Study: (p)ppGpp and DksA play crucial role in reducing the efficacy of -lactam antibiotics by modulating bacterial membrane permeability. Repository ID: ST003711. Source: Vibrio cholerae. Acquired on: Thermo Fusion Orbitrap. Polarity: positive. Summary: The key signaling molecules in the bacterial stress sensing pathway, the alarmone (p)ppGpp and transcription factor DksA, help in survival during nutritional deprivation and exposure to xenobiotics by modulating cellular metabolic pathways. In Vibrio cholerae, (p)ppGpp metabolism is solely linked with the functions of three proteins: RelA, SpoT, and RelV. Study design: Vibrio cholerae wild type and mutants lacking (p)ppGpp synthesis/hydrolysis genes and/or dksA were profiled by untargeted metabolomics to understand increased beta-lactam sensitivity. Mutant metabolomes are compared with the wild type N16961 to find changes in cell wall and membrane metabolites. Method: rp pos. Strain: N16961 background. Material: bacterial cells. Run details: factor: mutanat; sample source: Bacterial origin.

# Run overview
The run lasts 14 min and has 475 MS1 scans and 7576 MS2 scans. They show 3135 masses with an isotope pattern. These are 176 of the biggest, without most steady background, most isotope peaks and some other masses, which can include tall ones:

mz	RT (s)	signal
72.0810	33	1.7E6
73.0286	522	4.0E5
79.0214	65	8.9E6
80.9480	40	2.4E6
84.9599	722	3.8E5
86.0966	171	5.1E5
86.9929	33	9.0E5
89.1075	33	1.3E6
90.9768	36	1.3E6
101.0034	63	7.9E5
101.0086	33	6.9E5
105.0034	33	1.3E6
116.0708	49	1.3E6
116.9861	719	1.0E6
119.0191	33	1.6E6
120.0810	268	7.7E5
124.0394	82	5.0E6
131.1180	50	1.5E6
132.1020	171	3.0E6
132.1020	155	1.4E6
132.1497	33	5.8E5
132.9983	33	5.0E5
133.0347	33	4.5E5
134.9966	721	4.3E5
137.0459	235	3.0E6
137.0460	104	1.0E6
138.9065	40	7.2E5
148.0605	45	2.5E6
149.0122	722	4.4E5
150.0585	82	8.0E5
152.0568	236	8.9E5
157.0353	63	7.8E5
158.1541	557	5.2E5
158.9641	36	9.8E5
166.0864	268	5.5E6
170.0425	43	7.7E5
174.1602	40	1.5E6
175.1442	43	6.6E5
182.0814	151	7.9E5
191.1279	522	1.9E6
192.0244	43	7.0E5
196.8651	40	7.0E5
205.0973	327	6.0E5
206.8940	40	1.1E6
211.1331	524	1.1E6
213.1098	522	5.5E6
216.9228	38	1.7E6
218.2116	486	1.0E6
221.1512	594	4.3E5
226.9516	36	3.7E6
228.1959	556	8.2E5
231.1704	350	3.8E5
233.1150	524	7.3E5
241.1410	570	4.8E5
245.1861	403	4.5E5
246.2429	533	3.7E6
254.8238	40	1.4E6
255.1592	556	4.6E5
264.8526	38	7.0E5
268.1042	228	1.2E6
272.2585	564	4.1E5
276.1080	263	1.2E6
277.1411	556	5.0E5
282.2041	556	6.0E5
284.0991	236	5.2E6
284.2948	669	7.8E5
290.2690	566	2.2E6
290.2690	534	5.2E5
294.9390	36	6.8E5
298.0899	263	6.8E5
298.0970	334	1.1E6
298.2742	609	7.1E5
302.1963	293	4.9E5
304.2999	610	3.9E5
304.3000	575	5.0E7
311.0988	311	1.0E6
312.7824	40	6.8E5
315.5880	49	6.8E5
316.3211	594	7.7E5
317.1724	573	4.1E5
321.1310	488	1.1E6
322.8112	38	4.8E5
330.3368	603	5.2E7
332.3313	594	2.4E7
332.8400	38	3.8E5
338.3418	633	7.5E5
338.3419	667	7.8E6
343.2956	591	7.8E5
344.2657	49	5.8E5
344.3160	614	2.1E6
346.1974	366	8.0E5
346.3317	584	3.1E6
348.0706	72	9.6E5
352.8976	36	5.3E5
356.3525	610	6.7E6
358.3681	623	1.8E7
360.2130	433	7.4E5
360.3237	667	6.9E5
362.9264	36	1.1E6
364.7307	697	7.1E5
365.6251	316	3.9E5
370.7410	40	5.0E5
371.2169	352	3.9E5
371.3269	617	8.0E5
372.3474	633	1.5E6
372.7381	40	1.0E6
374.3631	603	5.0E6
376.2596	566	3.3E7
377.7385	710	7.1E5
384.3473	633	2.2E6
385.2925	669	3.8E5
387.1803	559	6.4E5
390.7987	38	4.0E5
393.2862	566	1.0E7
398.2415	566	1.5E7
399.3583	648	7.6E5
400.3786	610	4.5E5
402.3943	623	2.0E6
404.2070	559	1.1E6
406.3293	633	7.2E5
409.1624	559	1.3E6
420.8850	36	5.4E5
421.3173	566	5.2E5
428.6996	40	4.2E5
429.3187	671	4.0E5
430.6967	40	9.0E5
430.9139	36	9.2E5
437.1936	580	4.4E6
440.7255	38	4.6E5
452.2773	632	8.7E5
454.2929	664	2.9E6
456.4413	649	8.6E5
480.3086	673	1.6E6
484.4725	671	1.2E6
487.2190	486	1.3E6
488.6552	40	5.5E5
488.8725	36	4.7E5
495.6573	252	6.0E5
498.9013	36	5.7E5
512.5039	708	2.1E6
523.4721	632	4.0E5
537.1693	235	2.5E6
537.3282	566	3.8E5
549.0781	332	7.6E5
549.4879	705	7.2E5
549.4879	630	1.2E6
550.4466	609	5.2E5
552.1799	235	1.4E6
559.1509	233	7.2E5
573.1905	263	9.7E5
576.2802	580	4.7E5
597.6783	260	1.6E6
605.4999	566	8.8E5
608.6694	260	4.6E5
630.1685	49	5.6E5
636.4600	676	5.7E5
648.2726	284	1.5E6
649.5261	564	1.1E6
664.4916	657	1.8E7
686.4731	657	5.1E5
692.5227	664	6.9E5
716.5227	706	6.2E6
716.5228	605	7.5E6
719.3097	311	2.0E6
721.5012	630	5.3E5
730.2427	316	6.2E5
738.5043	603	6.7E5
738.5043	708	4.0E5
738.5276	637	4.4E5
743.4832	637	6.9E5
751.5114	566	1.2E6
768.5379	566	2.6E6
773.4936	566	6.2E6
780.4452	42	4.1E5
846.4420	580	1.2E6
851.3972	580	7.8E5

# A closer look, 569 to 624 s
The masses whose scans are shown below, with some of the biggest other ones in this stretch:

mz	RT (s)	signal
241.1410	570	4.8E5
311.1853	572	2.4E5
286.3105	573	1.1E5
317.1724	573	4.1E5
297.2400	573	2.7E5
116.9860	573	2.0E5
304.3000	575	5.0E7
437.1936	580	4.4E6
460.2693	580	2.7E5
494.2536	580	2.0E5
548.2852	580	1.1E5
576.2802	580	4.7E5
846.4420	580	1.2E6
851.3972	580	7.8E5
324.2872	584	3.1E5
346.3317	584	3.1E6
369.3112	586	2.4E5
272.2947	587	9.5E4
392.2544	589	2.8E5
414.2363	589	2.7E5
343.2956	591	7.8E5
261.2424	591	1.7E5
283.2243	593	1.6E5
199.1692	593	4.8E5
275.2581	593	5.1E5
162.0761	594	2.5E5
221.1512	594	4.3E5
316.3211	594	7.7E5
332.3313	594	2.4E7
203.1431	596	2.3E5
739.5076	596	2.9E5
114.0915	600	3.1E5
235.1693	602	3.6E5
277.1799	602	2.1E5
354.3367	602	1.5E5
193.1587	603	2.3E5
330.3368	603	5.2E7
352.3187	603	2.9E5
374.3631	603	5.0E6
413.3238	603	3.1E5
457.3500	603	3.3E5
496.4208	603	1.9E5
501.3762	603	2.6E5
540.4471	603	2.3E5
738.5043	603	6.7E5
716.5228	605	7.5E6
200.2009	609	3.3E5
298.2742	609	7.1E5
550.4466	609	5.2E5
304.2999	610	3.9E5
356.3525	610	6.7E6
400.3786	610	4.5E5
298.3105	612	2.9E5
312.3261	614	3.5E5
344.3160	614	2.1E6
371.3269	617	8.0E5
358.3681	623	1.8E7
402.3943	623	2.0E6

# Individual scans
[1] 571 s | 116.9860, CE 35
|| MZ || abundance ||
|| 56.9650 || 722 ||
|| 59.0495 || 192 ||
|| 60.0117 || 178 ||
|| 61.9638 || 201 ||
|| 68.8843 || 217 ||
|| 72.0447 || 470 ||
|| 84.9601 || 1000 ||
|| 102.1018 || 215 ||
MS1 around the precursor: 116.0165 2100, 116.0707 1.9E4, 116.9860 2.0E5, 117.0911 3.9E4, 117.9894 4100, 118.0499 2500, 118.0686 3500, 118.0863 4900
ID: Likely inorganic or metal-containing ion. (p = 0.80)

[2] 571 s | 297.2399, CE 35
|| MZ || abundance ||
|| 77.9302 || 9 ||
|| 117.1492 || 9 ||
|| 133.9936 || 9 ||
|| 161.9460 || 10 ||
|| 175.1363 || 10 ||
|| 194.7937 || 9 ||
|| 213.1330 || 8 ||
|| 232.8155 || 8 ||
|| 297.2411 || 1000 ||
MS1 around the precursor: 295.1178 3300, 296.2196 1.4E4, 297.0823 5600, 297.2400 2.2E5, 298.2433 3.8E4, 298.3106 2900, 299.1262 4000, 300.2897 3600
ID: Composition C16H34NaO3+; not identified further. Another ion of the same compound would help confirm this.

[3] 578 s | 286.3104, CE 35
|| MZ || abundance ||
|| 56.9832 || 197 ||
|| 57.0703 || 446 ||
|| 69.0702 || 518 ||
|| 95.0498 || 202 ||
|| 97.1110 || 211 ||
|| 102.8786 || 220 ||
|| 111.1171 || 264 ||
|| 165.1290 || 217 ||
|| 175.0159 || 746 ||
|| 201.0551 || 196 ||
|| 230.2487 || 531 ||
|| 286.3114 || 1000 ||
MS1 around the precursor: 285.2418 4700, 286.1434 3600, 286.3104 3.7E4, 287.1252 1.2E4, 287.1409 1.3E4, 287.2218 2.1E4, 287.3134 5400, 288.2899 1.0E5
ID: Composition C18H40NO+; not identified further. A better scan would help confirm this.

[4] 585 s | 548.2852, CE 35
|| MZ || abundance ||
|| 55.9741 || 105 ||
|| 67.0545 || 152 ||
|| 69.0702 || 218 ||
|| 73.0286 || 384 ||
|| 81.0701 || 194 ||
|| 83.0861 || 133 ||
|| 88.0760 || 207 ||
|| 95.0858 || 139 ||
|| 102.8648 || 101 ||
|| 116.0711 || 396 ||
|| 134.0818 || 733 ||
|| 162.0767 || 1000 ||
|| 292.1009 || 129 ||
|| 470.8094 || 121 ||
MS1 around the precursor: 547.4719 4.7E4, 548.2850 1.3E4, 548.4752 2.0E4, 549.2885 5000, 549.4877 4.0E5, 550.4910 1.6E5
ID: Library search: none. Formula candidates: C29H42NO9+, score 0.77. If C29H42NO9+: fragment formulas: 162.0767 C6H12NO4+, 95.0858 C7H11+, 83.0861 C6H11+, 81.0701 C6H9+, 73.0286 C3H5O2+, 69.0702 C5H9+, 67.0545 C5H7+. The spectrum may be mixed.

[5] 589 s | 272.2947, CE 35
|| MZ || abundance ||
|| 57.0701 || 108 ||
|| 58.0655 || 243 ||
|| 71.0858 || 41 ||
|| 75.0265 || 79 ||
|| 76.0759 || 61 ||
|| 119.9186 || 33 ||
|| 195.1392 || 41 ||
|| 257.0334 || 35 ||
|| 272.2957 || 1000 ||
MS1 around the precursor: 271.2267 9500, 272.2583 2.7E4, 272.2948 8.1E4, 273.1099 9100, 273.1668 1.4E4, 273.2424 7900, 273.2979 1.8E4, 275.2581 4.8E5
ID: Ion C17H38NO+, likely [M+H]+ of C17H37NO; structure open. (p = 0.88).
Ranked candidates for C17H37NO [M+H]+: 3-tetradecoxypropan-1-amine, CCCCCCCCCCCCCCOCCCN, p=0.43; none of these, p=0.57
Fragment ions: 272.2957: precursor; 76.0759: C3H10NO+ (C14H28 lost); 71.0858: C5H11+; 58.0655: C3H8N+; 57.0701: C4H9+

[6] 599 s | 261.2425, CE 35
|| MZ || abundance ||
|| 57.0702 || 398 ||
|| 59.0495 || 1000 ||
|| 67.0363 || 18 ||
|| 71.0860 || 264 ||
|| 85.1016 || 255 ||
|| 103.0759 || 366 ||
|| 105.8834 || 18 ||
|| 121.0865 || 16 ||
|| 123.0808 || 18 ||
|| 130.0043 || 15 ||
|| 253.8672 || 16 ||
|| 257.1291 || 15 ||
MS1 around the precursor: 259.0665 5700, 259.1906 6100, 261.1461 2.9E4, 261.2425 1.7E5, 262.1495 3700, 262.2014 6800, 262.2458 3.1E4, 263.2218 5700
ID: Ion C15H33O3+, likely [M+H]+ of C15H32O3; structure open. (p = 0.97). Likely class: Organooxygen compounds.
Ranked candidates for C15H32O3 [M+H]+: 1-[2-(2-methoxyethoxy)ethoxy]decane, CCCCCCCCCCOCCOCCOC, p=0.45; none of these, p=0.55
Fragment ions: 103.0759: C5H11O2+ (C10H22O lost); 85.1016: C6H13+ (C9H20O3 lost); 71.0860: C5H11+ (C10H22O3 lost); 59.0495: C3H7O+; 57.0702: C4H9+

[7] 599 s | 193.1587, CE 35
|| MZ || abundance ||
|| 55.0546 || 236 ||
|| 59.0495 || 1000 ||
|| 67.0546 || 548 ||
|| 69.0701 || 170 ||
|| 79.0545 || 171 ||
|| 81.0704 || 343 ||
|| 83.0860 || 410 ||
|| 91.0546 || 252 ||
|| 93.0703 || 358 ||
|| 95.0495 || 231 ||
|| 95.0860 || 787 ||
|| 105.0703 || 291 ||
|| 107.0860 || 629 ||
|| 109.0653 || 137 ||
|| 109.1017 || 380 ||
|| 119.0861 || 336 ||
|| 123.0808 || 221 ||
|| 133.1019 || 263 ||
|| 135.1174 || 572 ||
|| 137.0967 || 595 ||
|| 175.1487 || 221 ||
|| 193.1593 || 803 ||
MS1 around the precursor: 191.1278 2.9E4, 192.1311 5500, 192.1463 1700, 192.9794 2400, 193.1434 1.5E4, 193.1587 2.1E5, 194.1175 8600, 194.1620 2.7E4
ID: Composition C13H21O+; not identified further. (p = 1.00).
Fragment ions: 193.1593: precursor; 175.1487: C13H19+ (H2O lost); 137.0967: C9H13O+ (C4H8 lost); 135.1174: C10H15+ (C3H6O lost); 133.1019: C10H13+ (C3H8O lost); 123.0808: C8H11O+ (C5H10 lost); 119.0861: C9H11+ (C4H10O lost); 109.1017: C8H13+ (C5H8O lost); 109.0653: C7H9O+ (C6H12 lost); 107.0860: C8H11+ (C5H10O lost); 105.0703: C8H9+ (C5H12O lost); 95.0860: C7H11+ (C6H10O lost); 95.0495: C6H7O+ (C7H14 lost); 93.0703: C7H9+ (C6H12O lost); 91.0546: C7H7+ (C6H14O lost); 83.0860: C6H11+ (C7H10O lost); 81.0704: C6H9+ (C7H12O lost); 79.0545: C6H7+ (C7H14O lost); 69.0701: C5H9+ (C8H12O lost); 67.0546: C5H7+ (C8H14O lost); 59.0495: C3H7O+ (C10H14 lost); 55.0546: C4H7+ (C9H14O lost)

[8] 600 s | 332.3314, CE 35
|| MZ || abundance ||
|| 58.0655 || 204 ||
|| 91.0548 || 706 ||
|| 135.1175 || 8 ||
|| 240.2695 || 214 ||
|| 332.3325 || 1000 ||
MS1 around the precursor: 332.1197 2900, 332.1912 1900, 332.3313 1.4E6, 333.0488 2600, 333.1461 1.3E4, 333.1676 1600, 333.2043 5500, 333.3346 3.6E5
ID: Benzyl-dimethyl-tetradecylammonium, CCCCCCCCCCCCCC[N+](C)(C)Cc1ccccc1 or a close isomer (C23H42N, [M]+). (p = 0.97). Likely class: Benzene and substituted derivatives.
Fragment ions: 332.3325: precursor; 240.2695: C16H34N+ (C7H8 lost); 91.0548: C7H7+; 58.0655: C3H8N+

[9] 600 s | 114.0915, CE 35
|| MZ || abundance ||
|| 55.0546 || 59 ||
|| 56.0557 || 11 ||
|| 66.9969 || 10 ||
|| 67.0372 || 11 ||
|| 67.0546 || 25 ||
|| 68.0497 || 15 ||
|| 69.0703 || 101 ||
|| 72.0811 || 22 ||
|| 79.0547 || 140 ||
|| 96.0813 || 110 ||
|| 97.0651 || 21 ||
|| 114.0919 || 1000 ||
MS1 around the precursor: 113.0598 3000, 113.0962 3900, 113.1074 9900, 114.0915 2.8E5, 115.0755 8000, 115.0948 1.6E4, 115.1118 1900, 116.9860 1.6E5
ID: Composition C6H12NO+; not identified further. (p = 1.00).
Fragment ions: 114.0919: precursor; 97.0651: C6H9O+ (NH3 lost); 96.0813: C6H10N+ (H2O lost); 79.0547: C6H7+ (H2O + NH3 lost); 72.0811: C4H10N+ (C2H2O lost); 69.0703: C5H9+ (CH3NO lost); 68.0497: C4H6N+ (C2H6O lost); 67.0546: C5H7+ (CH5NO lost); 55.0546: C4H7+ (C2H5NO lost)

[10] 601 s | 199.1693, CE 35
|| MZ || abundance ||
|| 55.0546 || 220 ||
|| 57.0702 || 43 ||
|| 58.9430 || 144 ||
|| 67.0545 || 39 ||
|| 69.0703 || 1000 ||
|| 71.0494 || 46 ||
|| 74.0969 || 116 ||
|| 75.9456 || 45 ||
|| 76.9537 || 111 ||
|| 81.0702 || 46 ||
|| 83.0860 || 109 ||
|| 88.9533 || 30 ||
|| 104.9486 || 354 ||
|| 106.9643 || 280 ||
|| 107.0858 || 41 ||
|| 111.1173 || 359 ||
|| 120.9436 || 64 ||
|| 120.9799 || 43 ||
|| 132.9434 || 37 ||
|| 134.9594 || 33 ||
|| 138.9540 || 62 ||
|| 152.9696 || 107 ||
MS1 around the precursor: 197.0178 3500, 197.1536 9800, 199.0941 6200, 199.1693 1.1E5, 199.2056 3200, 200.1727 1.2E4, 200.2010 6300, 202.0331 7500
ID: Composition C12H23O2+; not identified further. (p = 1.00).
Fragment ions: 111.1173: C8H15+ (C4H8O2 lost); 107.0858: C8H11+; 83.0860: C6H11+ (C6H12O2 lost); 81.0702: C6H9+ (C6H14O2 lost); 71.0494: C4H7O+ (C8H16O lost); 69.0703: C5H9+ (C7H14O2 lost); 57.0702: C4H9+ (C8H14O2 lost); 55.0546: C4H7+ (C8H16O2 lost)

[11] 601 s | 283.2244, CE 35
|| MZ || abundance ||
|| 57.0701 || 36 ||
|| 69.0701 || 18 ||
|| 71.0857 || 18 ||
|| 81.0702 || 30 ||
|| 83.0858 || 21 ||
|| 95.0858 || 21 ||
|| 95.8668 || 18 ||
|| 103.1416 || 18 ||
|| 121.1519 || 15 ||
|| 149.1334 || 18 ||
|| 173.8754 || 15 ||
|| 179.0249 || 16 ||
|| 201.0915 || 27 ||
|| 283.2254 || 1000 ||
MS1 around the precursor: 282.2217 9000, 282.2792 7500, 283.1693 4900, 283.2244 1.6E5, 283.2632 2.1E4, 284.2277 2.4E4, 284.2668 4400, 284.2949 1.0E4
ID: Ion C15H32NaO3+, likely [M+Na]+ of C15H32O3; structure open. (p = 0.90). Likely class: Organooxygen compounds. Another ion of the same compound would help confirm this.
Fragment ions: 283.2254: precursor; 149.1334: C11H17+; 95.0858: C7H11+; 83.0858: C6H11+; 81.0702: C6H9+; 71.0857: C5H11+; 69.0701: C5H9+; 57.0701: C4H9+

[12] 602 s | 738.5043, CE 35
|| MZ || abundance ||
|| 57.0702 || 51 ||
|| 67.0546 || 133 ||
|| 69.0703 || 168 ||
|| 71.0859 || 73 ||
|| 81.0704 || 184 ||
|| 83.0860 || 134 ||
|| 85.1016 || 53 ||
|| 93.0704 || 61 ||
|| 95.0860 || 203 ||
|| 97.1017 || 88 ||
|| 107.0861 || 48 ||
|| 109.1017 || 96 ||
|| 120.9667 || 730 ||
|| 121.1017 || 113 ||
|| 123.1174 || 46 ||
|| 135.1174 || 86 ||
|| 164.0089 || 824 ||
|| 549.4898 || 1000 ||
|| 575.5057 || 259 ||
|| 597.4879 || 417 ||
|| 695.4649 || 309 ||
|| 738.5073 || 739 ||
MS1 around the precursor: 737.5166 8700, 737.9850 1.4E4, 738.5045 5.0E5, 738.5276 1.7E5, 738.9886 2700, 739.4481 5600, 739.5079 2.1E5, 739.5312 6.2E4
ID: Ion C39H74NNaO8P+, likely [M+Na]+ of C39H74NO8P; structure open. (p = 0.93). Likely class: Glycerophospholipids.
Fragment ions: 738.5073: precursor; 695.4649: C37H69NaO8P+ (C2H5N lost); 597.4879: C37H66NaO4+ (C2H8NO4P lost); 575.5057: C37H67O4+ (C2H7NNaO4P lost); 549.4898: C35H65O4+ (C4H9NNaO4P lost); 164.0089: C2H8NNaO4P+; 135.1174: C10H15+; 123.1174: C9H15+; 121.1017: C9H13+; 109.1017: C8H13+; 107.0861: C8H11+; 97.1017: C7H13+; 95.0860: C7H11+; 93.0704: C7H9+; 85.1016: C6H13+; 83.0860: C6H11+; 81.0704: C6H9+; 71.0859: C5H11+; 69.0703: C5H9+; 67.0546: C5H7+; 57.0702: C4H9+

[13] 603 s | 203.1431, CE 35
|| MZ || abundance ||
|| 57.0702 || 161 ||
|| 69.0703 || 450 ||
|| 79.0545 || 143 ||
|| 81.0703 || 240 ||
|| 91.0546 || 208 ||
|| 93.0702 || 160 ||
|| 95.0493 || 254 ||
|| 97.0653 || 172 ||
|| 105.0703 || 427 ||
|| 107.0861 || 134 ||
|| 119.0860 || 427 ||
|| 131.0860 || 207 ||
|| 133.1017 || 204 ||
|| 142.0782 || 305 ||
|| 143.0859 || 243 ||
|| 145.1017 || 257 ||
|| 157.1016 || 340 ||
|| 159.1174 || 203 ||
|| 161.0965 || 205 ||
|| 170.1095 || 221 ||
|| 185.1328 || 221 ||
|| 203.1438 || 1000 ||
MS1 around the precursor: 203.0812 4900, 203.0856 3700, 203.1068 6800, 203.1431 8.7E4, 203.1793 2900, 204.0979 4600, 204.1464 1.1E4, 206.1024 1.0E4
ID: Composition C14H19O+; not identified further. (p = 1.00).
Fragment ions: 203.1438: precursor; 185.1328: C14H17+ (H2O lost); 170.1095: C13H14+•; 161.0965: C11H13O+ (C3H6 lost); 159.1174: C12H15+ (C2H4O lost); 157.1016: C12H13+ (C2H6O lost); 145.1017: C11H13+ (C3H6O lost); 143.0859: C11H11+ (C3H8O lost); 142.0782: C11H10+•; 133.1017: C10H13+ (C4H6O lost); 131.0860: C10H11+ (C4H8O lost); 119.0860: C9H11+ (C5H8O lost); 107.0861: C8H11+ (C6H8O lost); 105.0703: C8H9+ (C6H10O lost); 97.0653: C6H9O+ (C8H10 lost); 95.0493: C6H7O+ (C8H12 lost); 93.0702: C7H9+ (C7H10O lost); 91.0546: C7H7+ (C7H12O lost); 81.0703: C6H9+ (C8H10O lost); 79.0545: C6H7+ (C8H12O lost); 69.0703: C5H9+ (C9H10O lost); 57.0702: C4H9+ (C10H10O lost)

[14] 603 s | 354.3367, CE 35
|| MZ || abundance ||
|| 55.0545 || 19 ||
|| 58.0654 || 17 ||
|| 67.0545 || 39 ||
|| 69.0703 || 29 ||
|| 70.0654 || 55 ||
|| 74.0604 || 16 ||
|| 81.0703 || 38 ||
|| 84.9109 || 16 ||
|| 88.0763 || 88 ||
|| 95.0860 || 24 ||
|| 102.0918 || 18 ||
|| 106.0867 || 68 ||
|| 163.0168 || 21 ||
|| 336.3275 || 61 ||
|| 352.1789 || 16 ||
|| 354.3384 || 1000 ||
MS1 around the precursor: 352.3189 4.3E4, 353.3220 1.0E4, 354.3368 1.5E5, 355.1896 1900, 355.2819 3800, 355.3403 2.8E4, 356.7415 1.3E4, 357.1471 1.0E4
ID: Composition C22H44NO2+; not identified further. (p = 0.99).
Ranked candidates for C22H43NO2 [M+H]+: CCCCCC=CCC=CCCCCCCCCN(CCO)CCO, p=0.32; none of these, p=0.68
Fragment ions: 354.3384: precursor; 336.3275: C22H42NO+ (H2O lost); 106.0867: C4H12NO2+; 102.0918: C5H12NO+; 95.0860: C7H11+; 88.0763: C4H10NO+; 81.0703: C6H9+; 74.0604: C3H8NO+; 70.0654: C4H8N+; 69.0703: C5H9+; 67.0545: C5H7+; 58.0654: C3H8N+; 55.0545: C4H7+

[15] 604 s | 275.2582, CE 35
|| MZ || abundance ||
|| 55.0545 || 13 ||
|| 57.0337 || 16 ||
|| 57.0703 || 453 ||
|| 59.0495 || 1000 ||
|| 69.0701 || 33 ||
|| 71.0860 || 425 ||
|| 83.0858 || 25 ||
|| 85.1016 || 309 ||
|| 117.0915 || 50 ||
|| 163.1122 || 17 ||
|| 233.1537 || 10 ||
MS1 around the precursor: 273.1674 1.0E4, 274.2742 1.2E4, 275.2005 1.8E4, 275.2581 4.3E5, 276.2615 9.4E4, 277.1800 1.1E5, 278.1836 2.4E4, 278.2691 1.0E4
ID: Ion C16H35O3+, likely [M+H]+ of C16H34O3; structure open. (p = 0.99).
Ranked candidates for C16H34O3 [M+H]+: 1-(1-decoxypropan-2-yloxy)propan-2-ol, CCCCCCCCCCOCC(C)OCC(C)O, p=0.11; CC(C)CCCC(C)CCOCC(C)OCC(C)O (in silico), p=0.08; none of these, p=0.81
Fragment ions: 117.0915: C6H13O2+ (C10H22O lost); 85.1016: C6H13+ (C10H22O3 lost); 71.0860: C5H11+; 59.0495: C3H7O+; 57.0703: C4H9+

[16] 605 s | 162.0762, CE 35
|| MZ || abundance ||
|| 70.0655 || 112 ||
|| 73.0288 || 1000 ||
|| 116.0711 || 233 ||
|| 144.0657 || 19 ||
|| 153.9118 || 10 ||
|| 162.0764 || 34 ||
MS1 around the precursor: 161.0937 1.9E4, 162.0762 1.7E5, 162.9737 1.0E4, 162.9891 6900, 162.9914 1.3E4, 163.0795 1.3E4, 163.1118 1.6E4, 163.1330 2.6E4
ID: Composition C6H12NO4+; not identified further. (p = 0.99).
Fragment ions: 162.0764: precursor; 116.0711: C5H10NO2+ (CH2O2 lost); 73.0288: C3H5O2+ (C3H7NO2 lost); 70.0655: C4H8N+ (C2H4O4 lost)

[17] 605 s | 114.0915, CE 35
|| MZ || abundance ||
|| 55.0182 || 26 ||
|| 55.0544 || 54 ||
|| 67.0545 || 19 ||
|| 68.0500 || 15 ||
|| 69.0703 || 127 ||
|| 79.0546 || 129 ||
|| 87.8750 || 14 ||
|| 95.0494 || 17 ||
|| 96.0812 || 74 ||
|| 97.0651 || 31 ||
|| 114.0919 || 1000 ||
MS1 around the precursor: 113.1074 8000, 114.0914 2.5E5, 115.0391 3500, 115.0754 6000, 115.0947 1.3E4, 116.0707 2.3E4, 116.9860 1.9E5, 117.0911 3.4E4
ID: Composition C6H12NO+; not identified further. (p = 1.00).
Fragment ions: 114.0919: precursor; 97.0651: C6H9O+ (NH3 lost); 96.0812: C6H10N+ (H2O lost); 79.0546: C6H7+ (H2O + NH3 lost); 69.0703: C5H9+ (CH3NO lost); 68.0500: C4H6N+ (C2H6O lost); 67.0545: C5H7+ (CH5NO lost); 55.0544: C4H7+ (C2H5NO lost); 55.0182: C3H3O+ (C3H9N lost)

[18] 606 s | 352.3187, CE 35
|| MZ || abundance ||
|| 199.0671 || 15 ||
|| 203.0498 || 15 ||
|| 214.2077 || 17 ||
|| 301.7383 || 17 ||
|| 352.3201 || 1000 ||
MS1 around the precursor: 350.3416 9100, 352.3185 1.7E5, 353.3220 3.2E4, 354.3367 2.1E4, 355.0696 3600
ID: Composition C20H43NNaO2+; not identified further. Another ion of the same compound would help confirm this.

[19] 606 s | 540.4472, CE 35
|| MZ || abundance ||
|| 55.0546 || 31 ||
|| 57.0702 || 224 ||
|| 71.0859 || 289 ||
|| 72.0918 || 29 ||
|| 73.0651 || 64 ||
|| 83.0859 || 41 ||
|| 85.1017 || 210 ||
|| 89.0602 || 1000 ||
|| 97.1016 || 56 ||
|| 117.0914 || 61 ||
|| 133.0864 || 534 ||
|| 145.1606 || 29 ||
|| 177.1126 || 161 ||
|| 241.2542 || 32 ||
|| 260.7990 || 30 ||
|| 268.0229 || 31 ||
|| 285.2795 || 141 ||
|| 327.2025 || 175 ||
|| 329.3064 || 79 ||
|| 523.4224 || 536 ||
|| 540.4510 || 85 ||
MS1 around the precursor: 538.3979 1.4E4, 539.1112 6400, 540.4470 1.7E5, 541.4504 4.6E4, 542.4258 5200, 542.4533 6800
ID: [M+NH4]+ of C28H58O8; a weak lead is CCCCCCCCCCCCCCOCCOCCOCCOCCOCCOCCOCCO or something close to it. (p = 0.51). Likely class: Organooxygen compounds.
Fragment ions: 540.4510: precursor; 523.4224: C28H59O8+ (NH3 lost); 327.2025: C14H31O8+; 285.2795: C18H37O2+; 117.0914: C6H13O2+; 97.1016: C7H13+; 85.1017: C6H13+; 83.0859: C6H11+; 73.0651: C4H9O+; 71.0859: C5H11+; 57.0702: C4H9+

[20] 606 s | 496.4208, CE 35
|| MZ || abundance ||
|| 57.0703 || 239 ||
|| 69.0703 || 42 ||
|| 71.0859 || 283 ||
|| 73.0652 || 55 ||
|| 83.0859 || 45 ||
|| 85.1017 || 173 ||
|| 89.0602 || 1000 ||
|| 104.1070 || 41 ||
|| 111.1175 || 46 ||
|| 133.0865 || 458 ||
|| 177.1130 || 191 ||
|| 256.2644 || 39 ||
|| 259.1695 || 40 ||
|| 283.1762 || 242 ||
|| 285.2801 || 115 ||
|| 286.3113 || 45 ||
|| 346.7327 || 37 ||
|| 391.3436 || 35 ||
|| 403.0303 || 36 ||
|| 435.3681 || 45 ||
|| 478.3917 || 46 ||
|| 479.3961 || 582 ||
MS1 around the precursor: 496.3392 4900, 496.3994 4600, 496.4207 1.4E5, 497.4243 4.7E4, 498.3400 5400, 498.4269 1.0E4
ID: [M+NH4]+ of C26H54O7; a weak lead is 3,6,9,12,15,18-Hexaoxadotriacontan-1-ol, CCCCCCCCCCCCCCOCCOCCOCCOCCOCCOCCO or something close to it. (p = 0.57). Likely class: Organooxygen compounds.
Fragment ions: 479.3961: C26H55O7+ (NH3 lost); 286.3113: C18H40NO+; 283.1762: C12H27O7+; 111.1175: C8H15+; 85.1017: C6H13+; 83.0859: C6H11+; 73.0652: C4H9O+; 71.0859: C5H11+; 69.0703: C5H9+; 57.0703: C4H9+

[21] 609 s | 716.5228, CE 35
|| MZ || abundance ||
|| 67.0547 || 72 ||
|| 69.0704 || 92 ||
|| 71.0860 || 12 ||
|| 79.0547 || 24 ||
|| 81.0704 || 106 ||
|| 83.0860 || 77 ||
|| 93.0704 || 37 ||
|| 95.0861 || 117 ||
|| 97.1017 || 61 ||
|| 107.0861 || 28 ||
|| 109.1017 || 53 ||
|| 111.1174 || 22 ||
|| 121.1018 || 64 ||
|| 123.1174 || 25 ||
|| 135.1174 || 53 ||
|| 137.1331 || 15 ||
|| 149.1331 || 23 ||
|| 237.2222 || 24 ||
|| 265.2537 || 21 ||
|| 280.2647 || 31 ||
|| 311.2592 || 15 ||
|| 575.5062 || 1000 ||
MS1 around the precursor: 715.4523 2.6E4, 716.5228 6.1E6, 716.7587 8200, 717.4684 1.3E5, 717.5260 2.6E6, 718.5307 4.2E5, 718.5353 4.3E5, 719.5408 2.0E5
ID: Appears at about the same time as scan 12, and together they fit one molecule, C39H74NO8P, as [M+Na]+ there and [M+H]+ here. [M+H]+ of PE 34:2, C39H74NO8P (rule-based lipid annotation).
Fragment ions: 575.5062: C37H67O4+ (C2H8NO4P lost); 135.1174: C10H15+; 121.1018: C9H13+; 109.1017: C8H13+; 97.1017: C7H13+; 95.0861: C7H11+; 83.0860: C6H11+; 81.0704: C6H9+; 69.0704: C5H9+; 67.0547: C5H7+

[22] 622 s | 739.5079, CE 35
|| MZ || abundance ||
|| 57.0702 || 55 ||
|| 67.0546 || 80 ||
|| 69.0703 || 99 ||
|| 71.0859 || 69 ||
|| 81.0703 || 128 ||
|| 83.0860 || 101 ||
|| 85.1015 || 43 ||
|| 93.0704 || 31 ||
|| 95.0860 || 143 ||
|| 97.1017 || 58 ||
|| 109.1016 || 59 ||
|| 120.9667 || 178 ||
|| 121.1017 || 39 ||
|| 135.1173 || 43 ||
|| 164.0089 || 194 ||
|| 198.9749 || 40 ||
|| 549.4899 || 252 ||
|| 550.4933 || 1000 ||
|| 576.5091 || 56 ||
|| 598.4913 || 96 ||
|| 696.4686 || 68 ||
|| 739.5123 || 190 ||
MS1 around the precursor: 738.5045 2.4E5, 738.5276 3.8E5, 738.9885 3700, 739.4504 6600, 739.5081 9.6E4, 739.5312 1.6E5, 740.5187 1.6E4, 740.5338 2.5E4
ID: Best ion formula, uncertain: C39H74NNaO8P+. What was isolated is the M+1 isotope of that ion. The spectrum may be mixed.

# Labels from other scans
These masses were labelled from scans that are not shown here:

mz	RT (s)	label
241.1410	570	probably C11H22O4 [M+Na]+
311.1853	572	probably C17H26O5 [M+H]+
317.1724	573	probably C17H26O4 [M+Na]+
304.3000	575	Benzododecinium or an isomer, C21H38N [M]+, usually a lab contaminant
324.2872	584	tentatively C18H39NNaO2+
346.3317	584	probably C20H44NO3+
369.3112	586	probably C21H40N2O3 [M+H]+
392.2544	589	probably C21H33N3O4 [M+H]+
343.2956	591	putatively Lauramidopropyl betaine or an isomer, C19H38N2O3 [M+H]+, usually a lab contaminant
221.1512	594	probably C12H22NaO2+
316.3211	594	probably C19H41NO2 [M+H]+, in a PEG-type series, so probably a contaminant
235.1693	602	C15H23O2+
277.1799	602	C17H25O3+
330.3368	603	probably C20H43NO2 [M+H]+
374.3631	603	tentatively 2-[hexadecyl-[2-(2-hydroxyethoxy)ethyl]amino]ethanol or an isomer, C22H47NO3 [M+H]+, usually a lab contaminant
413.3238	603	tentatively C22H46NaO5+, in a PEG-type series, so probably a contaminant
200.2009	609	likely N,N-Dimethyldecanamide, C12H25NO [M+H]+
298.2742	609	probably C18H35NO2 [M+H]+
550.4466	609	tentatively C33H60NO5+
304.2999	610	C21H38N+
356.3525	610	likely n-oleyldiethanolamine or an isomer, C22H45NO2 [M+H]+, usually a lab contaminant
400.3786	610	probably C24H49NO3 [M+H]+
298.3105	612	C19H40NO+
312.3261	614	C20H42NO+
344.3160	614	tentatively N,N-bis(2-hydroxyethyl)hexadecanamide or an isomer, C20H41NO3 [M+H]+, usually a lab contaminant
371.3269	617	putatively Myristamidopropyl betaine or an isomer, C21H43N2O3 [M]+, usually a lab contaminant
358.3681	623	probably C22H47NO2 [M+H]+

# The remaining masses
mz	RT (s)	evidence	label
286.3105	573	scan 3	probably C18H40NO+
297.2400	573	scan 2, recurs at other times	probably C16H34NaO3+ (perhaps background, or a peak's tail)
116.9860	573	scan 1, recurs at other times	probably an inorganic or metal-containing ion (perhaps background, or a peak's tail)
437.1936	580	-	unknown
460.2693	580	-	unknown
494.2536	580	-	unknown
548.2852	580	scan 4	unknown
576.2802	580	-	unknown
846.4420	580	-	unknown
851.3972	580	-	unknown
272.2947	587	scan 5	probably C17H37NO [M+H]+, in a PEG-type series, so probably a contaminant
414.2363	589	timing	probably [M+Na]+ of the molecule that gives 392.2544 (C21H33N3O4)
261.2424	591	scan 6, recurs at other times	probably C15H32O3 [M+H]+ (perhaps background, or a peak's tail)
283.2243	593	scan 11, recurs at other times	probably C15H32O3 [M+Na]+ (perhaps background, or a peak's tail)
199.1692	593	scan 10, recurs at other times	C12H23O2+ (perhaps background, or a peak's tail)
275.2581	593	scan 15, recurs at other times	probably C16H34O3 [M+H]+ (perhaps background, or a peak's tail)
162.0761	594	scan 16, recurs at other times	C6H12NO4+ (perhaps background, or a peak's tail)
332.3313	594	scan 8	Benzyl-dimethyl-tetradecylammonium or an isomer, C23H42N [M]+, usually a lab contaminant
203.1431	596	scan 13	C14H19O+
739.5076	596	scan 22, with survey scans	probably an isotope peak of 738.5043
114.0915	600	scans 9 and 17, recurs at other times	C6H12NO+ (perhaps background, or a peak's tail)
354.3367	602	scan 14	C22H44NO2+
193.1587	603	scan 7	C13H21O+
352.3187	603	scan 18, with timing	probably [M+Na]+ of the molecule that gives 330.3368 (C20H43NO2)
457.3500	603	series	probably a PEG-type polymer or detergent, one of a series 44.026 Da apart in neutral mass
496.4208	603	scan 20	tentatively 3,6,9,12,15,18-Hexaoxadotriacontan-1-ol or an isomer, C26H54O7 [M+NH4]+, usually a lab contaminant
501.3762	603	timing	probably [M+Na]+ of the molecule that gives 496.4208 (tentatively 3,6,9,12,15,18-Hexaoxadotriacontan-1-ol or an isomer), usually a lab contaminant
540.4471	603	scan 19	tentatively CCCCCCCCCCCCCCOCCOCCOCCOCCOCCOCCOCCO or an isomer, C28H58O8 [M+NH4]+, usually a lab contaminant
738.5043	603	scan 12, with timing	probably [M+Na]+ of the molecule that gives 716.5228 (PE 34:2)
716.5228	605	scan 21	PE 34:2, C39H74NO8P [M+H]+
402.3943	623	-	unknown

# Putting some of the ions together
- At 589 s, 2 masses probably come from one molecule, C21H33N3O4: 392.2544 [M+H]+ and 414.2363 [M+Na]+.
- At 603 s, 2 masses probably come from one molecule, tentatively 3,6,9,12,15,18-Hexaoxadotriacontan-1-ol or an isomer (C26H54O7), usually a lab contaminant: 496.4208 [M+NH4]+ and 501.3762 [M+Na]+.
- At 603 s, 2 masses probably come from one molecule, C20H43NO2: 330.3368 [M+H]+ and 352.3187 [M+Na]+.
- At 605 s, 2 masses probably come from one molecule, PE 34:2 (C39H74NO8P): 716.5228 [M+H]+ and 738.5043 [M+Na]+.